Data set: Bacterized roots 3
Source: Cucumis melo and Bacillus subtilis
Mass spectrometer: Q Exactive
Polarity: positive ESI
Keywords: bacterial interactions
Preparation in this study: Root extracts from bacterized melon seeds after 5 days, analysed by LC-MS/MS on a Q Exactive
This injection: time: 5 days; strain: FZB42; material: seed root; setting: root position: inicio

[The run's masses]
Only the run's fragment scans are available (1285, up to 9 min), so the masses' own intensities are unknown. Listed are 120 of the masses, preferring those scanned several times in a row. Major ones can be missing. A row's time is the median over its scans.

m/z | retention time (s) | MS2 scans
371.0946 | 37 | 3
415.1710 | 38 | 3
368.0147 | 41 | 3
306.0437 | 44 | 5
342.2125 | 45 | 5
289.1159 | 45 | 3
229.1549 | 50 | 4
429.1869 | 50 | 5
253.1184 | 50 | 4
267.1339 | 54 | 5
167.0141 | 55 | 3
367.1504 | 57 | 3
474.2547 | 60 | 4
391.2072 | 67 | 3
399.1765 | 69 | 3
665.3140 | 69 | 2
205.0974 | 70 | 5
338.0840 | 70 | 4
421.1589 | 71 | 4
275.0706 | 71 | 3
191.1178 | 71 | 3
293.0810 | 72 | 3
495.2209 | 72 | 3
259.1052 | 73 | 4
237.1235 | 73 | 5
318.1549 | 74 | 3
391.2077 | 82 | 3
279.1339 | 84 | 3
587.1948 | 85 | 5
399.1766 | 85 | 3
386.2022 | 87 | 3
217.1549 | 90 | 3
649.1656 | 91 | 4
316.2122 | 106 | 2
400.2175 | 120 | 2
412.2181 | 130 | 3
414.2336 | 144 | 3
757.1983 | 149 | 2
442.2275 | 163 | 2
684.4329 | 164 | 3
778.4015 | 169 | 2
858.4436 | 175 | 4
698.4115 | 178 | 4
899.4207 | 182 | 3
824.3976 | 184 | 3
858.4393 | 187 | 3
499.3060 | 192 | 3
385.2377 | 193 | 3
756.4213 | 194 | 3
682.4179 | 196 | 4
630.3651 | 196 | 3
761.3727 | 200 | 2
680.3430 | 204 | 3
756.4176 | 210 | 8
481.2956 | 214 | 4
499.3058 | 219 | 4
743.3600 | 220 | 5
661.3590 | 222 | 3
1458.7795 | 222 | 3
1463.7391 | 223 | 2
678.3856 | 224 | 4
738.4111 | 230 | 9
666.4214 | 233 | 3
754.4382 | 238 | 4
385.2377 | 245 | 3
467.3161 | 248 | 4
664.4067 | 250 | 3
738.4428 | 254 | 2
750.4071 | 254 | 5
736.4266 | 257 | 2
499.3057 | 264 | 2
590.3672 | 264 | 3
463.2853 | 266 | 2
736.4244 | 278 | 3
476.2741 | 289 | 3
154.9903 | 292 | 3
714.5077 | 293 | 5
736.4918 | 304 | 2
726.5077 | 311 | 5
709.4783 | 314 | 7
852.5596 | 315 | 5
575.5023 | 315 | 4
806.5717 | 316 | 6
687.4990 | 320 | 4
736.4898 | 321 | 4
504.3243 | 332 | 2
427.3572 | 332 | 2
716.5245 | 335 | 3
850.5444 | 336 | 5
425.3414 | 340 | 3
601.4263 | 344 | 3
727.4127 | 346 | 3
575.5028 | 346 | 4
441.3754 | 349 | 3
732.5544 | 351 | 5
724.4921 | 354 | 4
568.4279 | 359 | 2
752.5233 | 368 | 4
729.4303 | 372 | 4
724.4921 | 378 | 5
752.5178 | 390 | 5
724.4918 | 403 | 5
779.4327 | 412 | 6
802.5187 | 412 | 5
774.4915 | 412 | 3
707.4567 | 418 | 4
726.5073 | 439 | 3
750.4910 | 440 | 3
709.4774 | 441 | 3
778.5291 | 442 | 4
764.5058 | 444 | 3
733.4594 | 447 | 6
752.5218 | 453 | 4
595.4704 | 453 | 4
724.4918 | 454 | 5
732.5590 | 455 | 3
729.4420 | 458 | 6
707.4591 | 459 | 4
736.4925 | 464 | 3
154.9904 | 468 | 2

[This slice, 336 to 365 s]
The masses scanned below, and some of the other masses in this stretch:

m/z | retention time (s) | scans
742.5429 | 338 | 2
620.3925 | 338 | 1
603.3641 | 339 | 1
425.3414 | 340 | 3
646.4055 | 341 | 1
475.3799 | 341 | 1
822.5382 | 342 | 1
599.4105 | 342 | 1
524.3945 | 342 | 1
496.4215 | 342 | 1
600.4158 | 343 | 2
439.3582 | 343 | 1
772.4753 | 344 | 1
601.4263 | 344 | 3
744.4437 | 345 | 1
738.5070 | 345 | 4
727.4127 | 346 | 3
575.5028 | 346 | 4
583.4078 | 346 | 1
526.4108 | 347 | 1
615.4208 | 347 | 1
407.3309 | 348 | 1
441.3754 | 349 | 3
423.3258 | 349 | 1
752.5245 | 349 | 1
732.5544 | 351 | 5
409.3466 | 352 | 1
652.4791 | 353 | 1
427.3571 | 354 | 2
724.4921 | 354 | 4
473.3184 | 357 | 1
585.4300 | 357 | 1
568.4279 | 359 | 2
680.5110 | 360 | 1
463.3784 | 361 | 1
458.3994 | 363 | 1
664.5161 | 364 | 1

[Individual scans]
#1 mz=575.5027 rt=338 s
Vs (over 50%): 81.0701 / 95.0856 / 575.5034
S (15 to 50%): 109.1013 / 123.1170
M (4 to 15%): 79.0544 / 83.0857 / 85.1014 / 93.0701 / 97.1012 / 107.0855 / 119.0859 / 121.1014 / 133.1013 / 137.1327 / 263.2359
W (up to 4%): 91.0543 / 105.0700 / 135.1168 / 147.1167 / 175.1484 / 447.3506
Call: Tentative formulas, best first: C37H67O4+, score 0.88. If C37H67O4+: assigned product ions: 263.2359 C18H31O+, 175.1484 C13H19+, 147.1167 C11H15+, 137.1327 C10H17+, 135.1168 C10H15+, 133.1013 C10H13+, 123.1170 C9H15+, 121.1014 C9H13+, 119.0859 C9H11+, 109.1013 C8H13+, 107.0855 C8H11+, 97.1012 C7H13+, 95.0856 C7H11+, 93.0701 C7H9+, 91.0543 C7H7+, 85.1014 C6H13+, 83.0857 C6H11+, 81.0701 C6H9+, 79.0544 C6H7+. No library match.

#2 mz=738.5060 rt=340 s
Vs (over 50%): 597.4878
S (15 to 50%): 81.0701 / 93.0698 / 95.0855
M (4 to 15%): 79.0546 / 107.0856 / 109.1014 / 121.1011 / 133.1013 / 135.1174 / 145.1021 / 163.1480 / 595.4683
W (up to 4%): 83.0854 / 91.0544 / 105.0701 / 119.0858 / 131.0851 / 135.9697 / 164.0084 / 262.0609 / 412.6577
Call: PE 36:5, C41H72NO8P, [M+H]+; phosphatidylethanolamine by its class-specific fragments.
Fragment ions:
- 79.0546 C6H7+
- 81.0701 C6H9+
- 93.0698 C7H9+
- 95.0855 C7H11+
- 107.0856 C8H11+
- 109.1014 C8H13+
- 121.1011 C9H13+
- 133.1013 C10H13+
- 135.1174 C10H15+
- 145.1021 C11H13+
- 163.1480 C12H19+
- 595.4683 C32H68O7P+
- 597.4878 C39H65O4+

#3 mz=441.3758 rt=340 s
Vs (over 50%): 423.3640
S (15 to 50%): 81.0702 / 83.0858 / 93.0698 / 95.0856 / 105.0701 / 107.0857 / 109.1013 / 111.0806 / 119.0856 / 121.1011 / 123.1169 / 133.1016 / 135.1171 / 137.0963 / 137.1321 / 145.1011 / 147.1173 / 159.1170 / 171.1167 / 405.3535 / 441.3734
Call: Likely formula C30H48O2 ([M+H]+, ion C30H49O2+).
Fragment ions:
- 81.0702 C6H9+
- 83.0858 C6H11+
- 93.0698 C7H9+
- 95.0856 C7H11+
- 105.0701 C8H9+
- 107.0857 C8H11+
- 109.1013 C8H13+
- 111.0806 C7H11O+
- 119.0856 C9H11+
- 121.1011 C9H13+
- 123.1169 C9H15+
- 133.1016 C10H13+
- 135.1171 C10H15+
- 137.0963 C9H13O+
- 137.1321 C10H17+
- 145.1011 C11H13+
- 147.1173 C11H15+
- 159.1170 C12H15+
- 171.1167 C13H15+
- 405.3535 C30H45+
- 423.3640 C30H47O+
- 441.3734 C30H49O2+ (precursor)

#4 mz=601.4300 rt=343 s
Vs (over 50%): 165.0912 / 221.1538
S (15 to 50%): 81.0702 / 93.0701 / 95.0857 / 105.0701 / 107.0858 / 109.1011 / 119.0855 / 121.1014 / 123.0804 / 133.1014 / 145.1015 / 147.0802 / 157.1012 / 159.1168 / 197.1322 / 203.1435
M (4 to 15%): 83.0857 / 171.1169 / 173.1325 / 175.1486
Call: Small ions: 173.1325 C13H17+, 171.1169 C13H15+, 159.1168 C12H15+, 157.1012 C12H13+, 145.1015 C11H13+, 133.1014 C10H13+, 123.0804 C8H11O+, 121.1014 C9H13+, 119.0855 C9H11+, 109.1011 C8H13+, 107.0858 C8H11+, 105.0701 C8H9+, 95.0857 C7H11+, 93.0701 C7H9+, 83.0857 C6H11+, 81.0702 C6H9+. Tentative formulas, best first: C33H61O9+, score 0.41. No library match.

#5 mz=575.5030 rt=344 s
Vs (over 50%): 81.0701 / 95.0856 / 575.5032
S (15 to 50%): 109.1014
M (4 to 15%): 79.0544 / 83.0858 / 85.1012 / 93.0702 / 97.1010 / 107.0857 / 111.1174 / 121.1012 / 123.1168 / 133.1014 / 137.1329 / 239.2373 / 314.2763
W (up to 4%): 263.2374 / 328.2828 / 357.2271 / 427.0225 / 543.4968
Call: Tentative formulas, best first: C37H67O4+, score 0.81. If C37H67O4+: assigned product ions: 263.2374 C18H31O+, 239.2373 C16H31O+, 137.1329 C10H17+, 133.1014 C10H13+, 123.1168 C9H15+, 121.1012 C9H13+, 111.1174 C8H15+, 109.1014 C8H13+, 107.0857 C8H11+, 97.1010 C7H13+, 95.0856 C7H11+, 93.0702 C7H9+, 85.1012 C6H13+, 83.0858 C6H11+, 81.0701 C6H9+, 79.0544 C6H7+. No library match.

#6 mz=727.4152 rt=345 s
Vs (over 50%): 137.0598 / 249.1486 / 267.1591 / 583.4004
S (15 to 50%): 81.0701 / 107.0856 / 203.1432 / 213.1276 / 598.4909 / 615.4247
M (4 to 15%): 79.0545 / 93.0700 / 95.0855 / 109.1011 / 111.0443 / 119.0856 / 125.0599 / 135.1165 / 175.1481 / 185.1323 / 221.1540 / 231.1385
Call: Small ions: 135.1165 C10H15+, 125.0599 C7H9O2+, 119.0856 C9H11+, 111.0443 C6H7O2+, 109.1011 C8H13+, 107.0856 C8H11+, 95.0855 C7H11+, 93.0700 C7H9+, 81.0701 C6H9+, 79.0545 C6H7+. No formula scored well. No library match.

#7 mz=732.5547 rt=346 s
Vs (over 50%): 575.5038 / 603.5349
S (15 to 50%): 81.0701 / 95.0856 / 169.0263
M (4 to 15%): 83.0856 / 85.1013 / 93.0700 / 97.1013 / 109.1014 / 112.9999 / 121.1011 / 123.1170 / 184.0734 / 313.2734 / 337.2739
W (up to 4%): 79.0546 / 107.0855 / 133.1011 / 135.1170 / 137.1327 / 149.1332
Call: Likely formula C40H75O8P ([M+NH4]+, ion C40H79NO8P+).
Fragment ions:
- 81.0701 C6H9+
- 83.0856 C6H11+
- 85.1013 C6H13+
- 93.0700 C7H9+
- 95.0856 C7H11+
- 97.1013 C7H13+
- 109.1014 C8H13+
- 112.9999 CH6O4P+
- 121.1011 C9H13+
- 123.1170 C9H15+
- 169.0263 C4H10O5P+
- 184.0734 C5H15NO4P+
- 313.2734 C19H37O3+
- 337.2739 C21H37O3+
- 575.5038 C37H67O4+
- 603.5349 C39H71O4+

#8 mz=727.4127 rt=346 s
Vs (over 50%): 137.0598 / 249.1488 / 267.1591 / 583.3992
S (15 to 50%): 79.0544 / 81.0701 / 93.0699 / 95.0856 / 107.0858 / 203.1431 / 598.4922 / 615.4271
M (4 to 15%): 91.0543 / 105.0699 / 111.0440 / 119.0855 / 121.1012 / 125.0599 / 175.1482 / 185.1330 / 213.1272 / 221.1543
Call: Small ions: 125.0599 C7H9O2+, 121.1012 C9H13+, 119.0855 C9H11+, 111.0440 C6H7O2+, 107.0858 C8H11+, 105.0699 C8H9+, 95.0856 C7H11+, 93.0699 C7H9+, 91.0543 C7H7+, 81.0701 C6H9+, 79.0544 C6H7+. No formula scored well. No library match.

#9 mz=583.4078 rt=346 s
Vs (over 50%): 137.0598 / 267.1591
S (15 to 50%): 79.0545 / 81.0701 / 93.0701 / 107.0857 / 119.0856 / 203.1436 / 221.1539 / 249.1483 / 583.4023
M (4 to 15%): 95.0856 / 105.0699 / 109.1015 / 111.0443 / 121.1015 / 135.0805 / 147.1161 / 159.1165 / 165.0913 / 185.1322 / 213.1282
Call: Small ions: 159.1165 C12H15+, 135.0805 C9H11O+, 121.1015 C9H13+, 119.0856 C9H11+, 111.0443 C6H7O2+, 109.1015 C8H13+, 107.0857 C8H11+, 105.0699 C8H9+, 95.0856 C7H11+, 93.0701 C7H9+, 81.0701 C6H9+, 79.0545 C6H7+. Tentative formulas, best first: C29H59O11+, score 0.25. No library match.

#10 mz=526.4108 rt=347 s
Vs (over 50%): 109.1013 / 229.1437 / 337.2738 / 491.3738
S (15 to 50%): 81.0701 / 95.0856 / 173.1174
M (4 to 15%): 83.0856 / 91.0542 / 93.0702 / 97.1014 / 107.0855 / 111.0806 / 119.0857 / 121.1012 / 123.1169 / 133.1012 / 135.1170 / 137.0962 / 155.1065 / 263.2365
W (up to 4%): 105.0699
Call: The ion is C30H56NO6+.
Fragment ions:
- 81.0701 C6H9+
- 83.0856 C6H11+
- 91.0542 C7H7+
- 93.0702 C7H9+
- 95.0856 C7H11+
- 97.1014 C7H13+
- 107.0855 C8H11+
- 109.1013 C8H13+
- 111.0806 C7H11O+
- 119.0857 C9H11+
- 121.1012 C9H13+
- 123.1169 C9H15+
- 133.1012 C10H13+
- 135.1170 C10H15+
- 137.0962 C9H13O+
- 155.1065 C9H15O2+
- 173.1174 C9H17O3+
- 229.1437 C12H21O4+
- 263.2365 C18H31O+
- 337.2738 C21H37O3+
- 491.3738 C30H51O5+

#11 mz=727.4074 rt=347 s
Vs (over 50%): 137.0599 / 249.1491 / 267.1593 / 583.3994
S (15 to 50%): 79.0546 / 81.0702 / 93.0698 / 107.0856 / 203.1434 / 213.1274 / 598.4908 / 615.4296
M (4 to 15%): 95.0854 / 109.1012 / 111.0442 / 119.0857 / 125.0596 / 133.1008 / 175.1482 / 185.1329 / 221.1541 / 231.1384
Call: Small ions: 133.1008 C10H13+, 125.0596 C7H9O2+, 119.0857 C9H11+, 111.0442 C6H7O2+, 109.1012 C8H13+, 107.0856 C8H11+, 95.0854 C7H11+, 93.0698 C7H9+, 81.0702 C6H9+, 79.0546 C6H7+. Tentative formulas, best first: C41H59O11+, score 0.35. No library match.

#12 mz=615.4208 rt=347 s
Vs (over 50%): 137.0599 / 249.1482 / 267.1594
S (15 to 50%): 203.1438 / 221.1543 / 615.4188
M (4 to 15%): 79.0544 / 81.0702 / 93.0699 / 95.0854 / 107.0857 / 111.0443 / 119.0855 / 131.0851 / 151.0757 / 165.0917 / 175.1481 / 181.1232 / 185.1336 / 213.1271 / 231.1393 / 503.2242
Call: Small ions: 165.0917 C10H13O2+, 131.0851 C10H11+, 119.0855 C9H11+, 111.0443 C6H7O2+, 107.0857 C8H11+, 95.0854 C7H11+, 93.0699 C7H9+, 81.0702 C6H9+, 79.0544 C6H7+. No formula scored well. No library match.

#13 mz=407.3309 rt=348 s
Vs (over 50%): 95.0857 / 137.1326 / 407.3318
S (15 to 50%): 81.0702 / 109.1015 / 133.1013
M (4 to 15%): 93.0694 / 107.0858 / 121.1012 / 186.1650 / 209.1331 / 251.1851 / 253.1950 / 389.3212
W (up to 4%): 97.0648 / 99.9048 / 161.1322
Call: Ion formula probably C29H43O+. Another ion of the same compound would help confirm this.
Fragment ions:
- 81.0702 C6H9+
- 93.0694 C7H9+
- 95.0857 C7H11+
- 107.0858 C8H11+
- 109.1015 C8H13+
- 121.1012 C9H13+
- 133.1013 C10H13+
- 137.1326 C10H17+
- 209.1331 C16H17+
- 253.1950 C19H25+
- 389.3212 C29H41+
- 407.3318 C29H43O+ (precursor)

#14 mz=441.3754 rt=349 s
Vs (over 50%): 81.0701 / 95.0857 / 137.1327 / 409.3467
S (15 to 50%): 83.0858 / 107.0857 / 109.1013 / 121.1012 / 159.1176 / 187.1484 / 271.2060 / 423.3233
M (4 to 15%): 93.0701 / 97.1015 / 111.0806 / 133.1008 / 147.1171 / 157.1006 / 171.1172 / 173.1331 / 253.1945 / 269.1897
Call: Ion formula probably C30H49O2+. A better scan would help confirm this.
Fragment ions:
- 81.0701 C6H9+
- 83.0858 C6H11+
- 93.0701 C7H9+
- 95.0857 C7H11+
- 97.1015 C7H13+
- 107.0857 C8H11+
- 109.1013 C8H13+
- 111.0806 C7H11O+
- 121.1012 C9H13+
- 133.1008 C10H13+
- 137.1327 C10H17+
- 147.1171 C11H15+
- 157.1006 C12H13+
- 159.1176 C12H15+
- 171.1172 C13H15+
- 173.1331 C13H17+
- 187.1484 C14H19+
- 253.1945 C19H25+
- 269.1897 C19H25O+
- 271.2060 C19H27O+
- 409.3467 C29H45O+

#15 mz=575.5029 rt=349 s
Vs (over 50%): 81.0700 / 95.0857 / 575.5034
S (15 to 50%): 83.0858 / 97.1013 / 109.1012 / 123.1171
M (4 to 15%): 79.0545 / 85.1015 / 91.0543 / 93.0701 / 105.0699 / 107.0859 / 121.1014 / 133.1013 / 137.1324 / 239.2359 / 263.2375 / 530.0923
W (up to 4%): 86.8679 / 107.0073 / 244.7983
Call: Tentative formulas, best first: C37H67O4+, score 0.85. If C37H67O4+: assigned product ions: 263.2375 C18H31O+, 239.2359 C16H31O+, 137.1324 C10H17+, 133.1013 C10H13+, 123.1171 C9H15+, 121.1014 C9H13+, 109.1012 C8H13+, 107.0859 C8H11+, 105.0699 C8H9+, 97.1013 C7H13+, 95.0857 C7H11+, 93.0701 C7H9+, 91.0543 C7H7+, 85.1015 C6H13+, 83.0858 C6H11+, 81.0700 C6H9+, 79.0545 C6H7+. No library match.

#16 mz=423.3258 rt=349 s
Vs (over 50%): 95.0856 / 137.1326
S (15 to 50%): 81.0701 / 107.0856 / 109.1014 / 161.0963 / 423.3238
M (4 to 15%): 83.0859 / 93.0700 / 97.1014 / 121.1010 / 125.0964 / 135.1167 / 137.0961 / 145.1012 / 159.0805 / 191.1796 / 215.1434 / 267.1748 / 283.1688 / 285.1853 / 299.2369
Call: The ion is C29H43O2+.
Fragment ions:
- 81.0701 C6H9+
- 83.0859 C6H11+
- 93.0700 C7H9+
- 95.0856 C7H11+
- 97.1014 C7H13+
- 107.0856 C8H11+
- 109.1014 C8H13+
- 121.1010 C9H13+
- 125.0964 C8H13O+
- 135.1167 C10H15+
- 137.0961 C9H13O+
- 137.1326 C10H17+
- 145.1012 C11H13+
- 159.0805 C11H11O+
- 161.0963 C11H13O+
- 191.1796 C14H23+
- 215.1434 C15H19O+
- 267.1748 C19H23O+
- 283.1688 C19H23O2+
- 285.1853 C19H25O2+
- 299.2369 C21H31O+
- 423.3238 C29H43O2+ (precursor)

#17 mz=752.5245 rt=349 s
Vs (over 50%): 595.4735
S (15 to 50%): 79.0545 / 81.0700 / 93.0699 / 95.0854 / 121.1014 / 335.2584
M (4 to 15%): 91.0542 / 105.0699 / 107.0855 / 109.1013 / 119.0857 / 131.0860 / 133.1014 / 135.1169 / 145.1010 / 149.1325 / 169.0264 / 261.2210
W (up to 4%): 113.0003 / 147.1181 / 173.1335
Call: [M+NH4]+ of C42H71O8P; a weak lead is CCC=CCC=CCC=CCC=CCCCCC(=O)OC(COC(=O)CCCCCCCC=CCC=CCCCCCC)COP(=O)(O)OCC or something close to it.
Fragment ions:
- 79.0545 C6H7+
- 81.0700 C6H9+
- 91.0542 C7H7+
- 93.0699 C7H9+
- 95.0854 C7H11+
- 105.0699 C8H9+
- 107.0855 C8H11+
- 109.1013 C8H13+
- 119.0857 C9H11+
- 121.1014 C9H13+
- 131.0860 C10H11+
- 133.1014 C10H13+
- 135.1169 C10H15+
- 145.1010 C11H13+
- 149.1325 C11H17+
- 169.0264 C4H10O5P+
- 261.2210 C18H29O+
- 335.2584 C21H35O3+
- 595.4735 C39H63O4+

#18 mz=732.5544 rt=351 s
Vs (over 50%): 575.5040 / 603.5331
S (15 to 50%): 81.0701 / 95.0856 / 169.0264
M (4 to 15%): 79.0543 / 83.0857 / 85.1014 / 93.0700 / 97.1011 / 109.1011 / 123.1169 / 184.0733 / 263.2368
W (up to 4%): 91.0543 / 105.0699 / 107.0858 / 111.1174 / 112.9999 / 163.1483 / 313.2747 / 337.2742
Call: Likely formula C40H75O8P ([M+NH4]+, ion C40H79NO8P+).
Fragment ions:
- 79.0543 C6H7+
- 81.0701 C6H9+
- 83.0857 C6H11+
- 85.1014 C6H13+
- 93.0700 C7H9+
- 95.0856 C7H11+
- 97.1011 C7H13+
- 109.1011 C8H13+
- 123.1169 C9H15+
- 169.0264 C4H10O5P+
- 184.0733 C5H15NO4P+
- 263.2368 C18H31O+
- 575.5040 C37H67O4+
- 603.5331 C39H71O4+

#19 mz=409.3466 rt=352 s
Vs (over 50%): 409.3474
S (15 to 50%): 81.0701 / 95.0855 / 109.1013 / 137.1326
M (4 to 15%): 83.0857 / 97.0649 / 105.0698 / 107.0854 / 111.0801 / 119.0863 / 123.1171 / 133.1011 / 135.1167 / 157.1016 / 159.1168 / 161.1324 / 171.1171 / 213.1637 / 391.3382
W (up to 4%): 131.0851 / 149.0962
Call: The ion is C29H45O+. Class: Steroids and steroid derivatives.
Fragment ions:
- 81.0701 C6H9+
- 83.0857 C6H11+
- 95.0855 C7H11+
- 97.0649 C6H9O+
- 105.0698 C8H9+
- 107.0854 C8H11+
- 109.1013 C8H13+
- 111.0801 C7H11O+
- 119.0863 C9H11+
- 123.1171 C9H15+
- 131.0851 C10H11+
- 133.1011 C10H13+
- 135.1167 C10H15+
- 137.1326 C10H17+
- 149.0962 C10H13O+
- 157.1016 C12H13+
- 159.1168 C12H15+
- 161.1324 C12H17+
- 171.1171 C13H15+
- 213.1637 C16H21+
- 409.3474 C29H45O+ (precursor)

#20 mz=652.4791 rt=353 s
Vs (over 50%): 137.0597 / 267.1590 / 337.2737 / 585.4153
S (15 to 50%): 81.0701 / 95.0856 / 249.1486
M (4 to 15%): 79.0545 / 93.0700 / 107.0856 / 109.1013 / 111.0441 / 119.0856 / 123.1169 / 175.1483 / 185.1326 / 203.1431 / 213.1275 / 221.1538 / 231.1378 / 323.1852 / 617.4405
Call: Likely formula C37H62O8 ([M+NH4]+, ion C37H66NO8+).
Fragment ions:
- 79.0545 C6H7+
- 81.0701 C6H9+
- 93.0700 C7H9+
- 95.0856 C7H11+
- 107.0856 C8H11+
- 109.1013 C8H13+
- 111.0441 C6H7O2+
- 119.0856 C9H11+
- 123.1169 C9H15+
- 137.0597 C8H9O2+
- 175.1483 C13H19+
- 185.1326 C14H17+
- 203.1431 C14H19O+
- 213.1275 C15H17O+
- 221.1538 C14H21O2+
- 231.1378 C15H19O2+
- 249.1486 C15H21O3+
- 267.1590 C15H23O4+
- 323.1852 C18H27O5+
- 337.2737 C21H37O3+
- 585.4153 C36H57O6+
- 617.4405 C37H61O7+

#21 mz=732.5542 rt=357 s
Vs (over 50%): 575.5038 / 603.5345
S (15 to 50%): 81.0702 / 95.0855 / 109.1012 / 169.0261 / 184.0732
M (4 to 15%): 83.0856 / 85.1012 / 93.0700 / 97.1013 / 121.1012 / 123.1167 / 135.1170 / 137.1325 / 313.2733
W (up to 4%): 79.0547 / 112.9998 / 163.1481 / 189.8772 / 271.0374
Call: Likely formula C40H75O8P ([M+NH4]+, ion C40H79NO8P+).
Fragment ions:
- 81.0702 C6H9+
- 83.0856 C6H11+
- 85.1012 C6H13+
- 93.0700 C7H9+
- 95.0855 C7H11+
- 97.1013 C7H13+
- 109.1012 C8H13+
- 121.1012 C9H13+
- 123.1167 C9H15+
- 135.1170 C10H15+
- 137.1325 C10H17+
- 169.0261 C4H10O5P+
- 184.0732 C5H15NO4P+
- 313.2733 C19H37O3+
- 575.5038 C37H67O4+
- 603.5345 C39H71O4+

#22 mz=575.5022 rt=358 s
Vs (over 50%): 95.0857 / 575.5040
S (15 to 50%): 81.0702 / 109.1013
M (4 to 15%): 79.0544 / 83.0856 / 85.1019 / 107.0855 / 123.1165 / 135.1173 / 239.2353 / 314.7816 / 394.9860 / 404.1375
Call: Ion formula probably C37H67O4+. The call may need more than this one scan.
Fragment ions:
- 79.0544 C6H7+
- 81.0702 C6H9+
- 83.0856 C6H11+
- 85.1019 C6H13+
- 95.0857 C7H11+
- 107.0855 C8H11+
- 109.1013 C8H13+
- 123.1165 C9H15+
- 135.1173 C10H15+
- 575.5040 C37H67O4+ (precursor)

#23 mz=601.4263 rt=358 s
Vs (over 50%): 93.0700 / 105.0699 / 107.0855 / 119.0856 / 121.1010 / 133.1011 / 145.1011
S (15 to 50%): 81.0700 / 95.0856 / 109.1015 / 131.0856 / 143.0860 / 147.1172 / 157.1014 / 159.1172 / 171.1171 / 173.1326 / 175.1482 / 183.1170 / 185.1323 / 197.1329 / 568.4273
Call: The ion is C40H57O4+.
Fragment ions:
- 81.0700 C6H9+
- 93.0700 C7H9+
- 95.0856 C7H11+
- 105.0699 C8H9+
- 107.0855 C8H11+
- 109.1015 C8H13+
- 119.0856 C9H11+
- 121.1010 C9H13+
- 131.0856 C10H11+
- 133.1011 C10H13+
- 143.0860 C11H11+
- 145.1011 C11H13+
- 147.1172 C11H15+
- 157.1014 C12H13+
- 159.1172 C12H15+
- 171.1171 C13H15+
- 173.1326 C13H17+
- 175.1482 C13H19+
- 183.1170 C14H15+
- 185.1323 C14H17+
- 197.1329 C15H17+

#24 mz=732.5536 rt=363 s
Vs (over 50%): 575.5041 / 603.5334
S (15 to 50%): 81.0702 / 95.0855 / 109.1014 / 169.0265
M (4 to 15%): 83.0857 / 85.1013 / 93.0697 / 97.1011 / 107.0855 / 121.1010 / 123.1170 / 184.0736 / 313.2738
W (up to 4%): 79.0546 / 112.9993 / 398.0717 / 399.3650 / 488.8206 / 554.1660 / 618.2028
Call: Likely formula C40H75O8P ([M+NH4]+, ion C40H79NO8P+).
Fragment ions:
- 81.0702 C6H9+
- 83.0857 C6H11+
- 85.1013 C6H13+
- 93.0697 C7H9+
- 95.0855 C7H11+
- 97.1011 C7H13+
- 107.0855 C8H11+
- 109.1014 C8H13+
- 121.1010 C9H13+
- 123.1170 C9H15+
- 169.0265 C4H10O5P+
- 184.0736 C5H15NO4P+
- 313.2738 C19H37O3+
- 575.5041 C37H67O4+
- 603.5334 C39H71O4+

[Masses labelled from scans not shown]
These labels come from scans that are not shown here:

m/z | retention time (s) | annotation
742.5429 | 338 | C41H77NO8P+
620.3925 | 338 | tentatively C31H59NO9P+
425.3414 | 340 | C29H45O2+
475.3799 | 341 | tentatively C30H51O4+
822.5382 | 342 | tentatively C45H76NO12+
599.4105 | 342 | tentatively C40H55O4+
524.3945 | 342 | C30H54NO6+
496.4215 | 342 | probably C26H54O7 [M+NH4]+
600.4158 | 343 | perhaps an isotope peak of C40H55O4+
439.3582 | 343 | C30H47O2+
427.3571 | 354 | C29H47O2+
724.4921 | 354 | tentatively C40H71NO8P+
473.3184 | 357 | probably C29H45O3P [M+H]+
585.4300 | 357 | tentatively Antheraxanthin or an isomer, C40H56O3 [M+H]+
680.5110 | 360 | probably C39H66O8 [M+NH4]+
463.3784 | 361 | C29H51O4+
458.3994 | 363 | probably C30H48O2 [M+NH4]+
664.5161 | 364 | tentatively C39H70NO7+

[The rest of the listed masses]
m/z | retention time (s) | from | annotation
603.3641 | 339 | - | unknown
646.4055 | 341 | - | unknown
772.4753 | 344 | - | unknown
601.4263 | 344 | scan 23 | C40H57O4+
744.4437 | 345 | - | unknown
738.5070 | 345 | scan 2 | PE 36:5, C41H72NO8P [M+H]+
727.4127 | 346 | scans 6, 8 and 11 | unknown
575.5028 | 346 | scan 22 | tentatively C37H67O4+
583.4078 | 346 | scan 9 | unknown
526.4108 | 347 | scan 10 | C30H56NO6+
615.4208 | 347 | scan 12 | unknown
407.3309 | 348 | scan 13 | tentatively C29H43O+
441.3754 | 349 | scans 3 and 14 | probably C30H48O2 [M+H]+
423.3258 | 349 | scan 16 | C29H43O2+
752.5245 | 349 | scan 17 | tentatively CCC=CCC=CCC=CCC=CCCCCC(=O)OC(COC(=O)CCCCCCCC=CCC=CCCCCCC)COP(=O)(O)OCC or an isomer, C42H71O8P [M+NH4]+
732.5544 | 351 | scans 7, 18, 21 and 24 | probably C40H75O8P [M+NH4]+
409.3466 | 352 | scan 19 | C29H45O+
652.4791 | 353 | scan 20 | probably C37H62O8 [M+NH4]+
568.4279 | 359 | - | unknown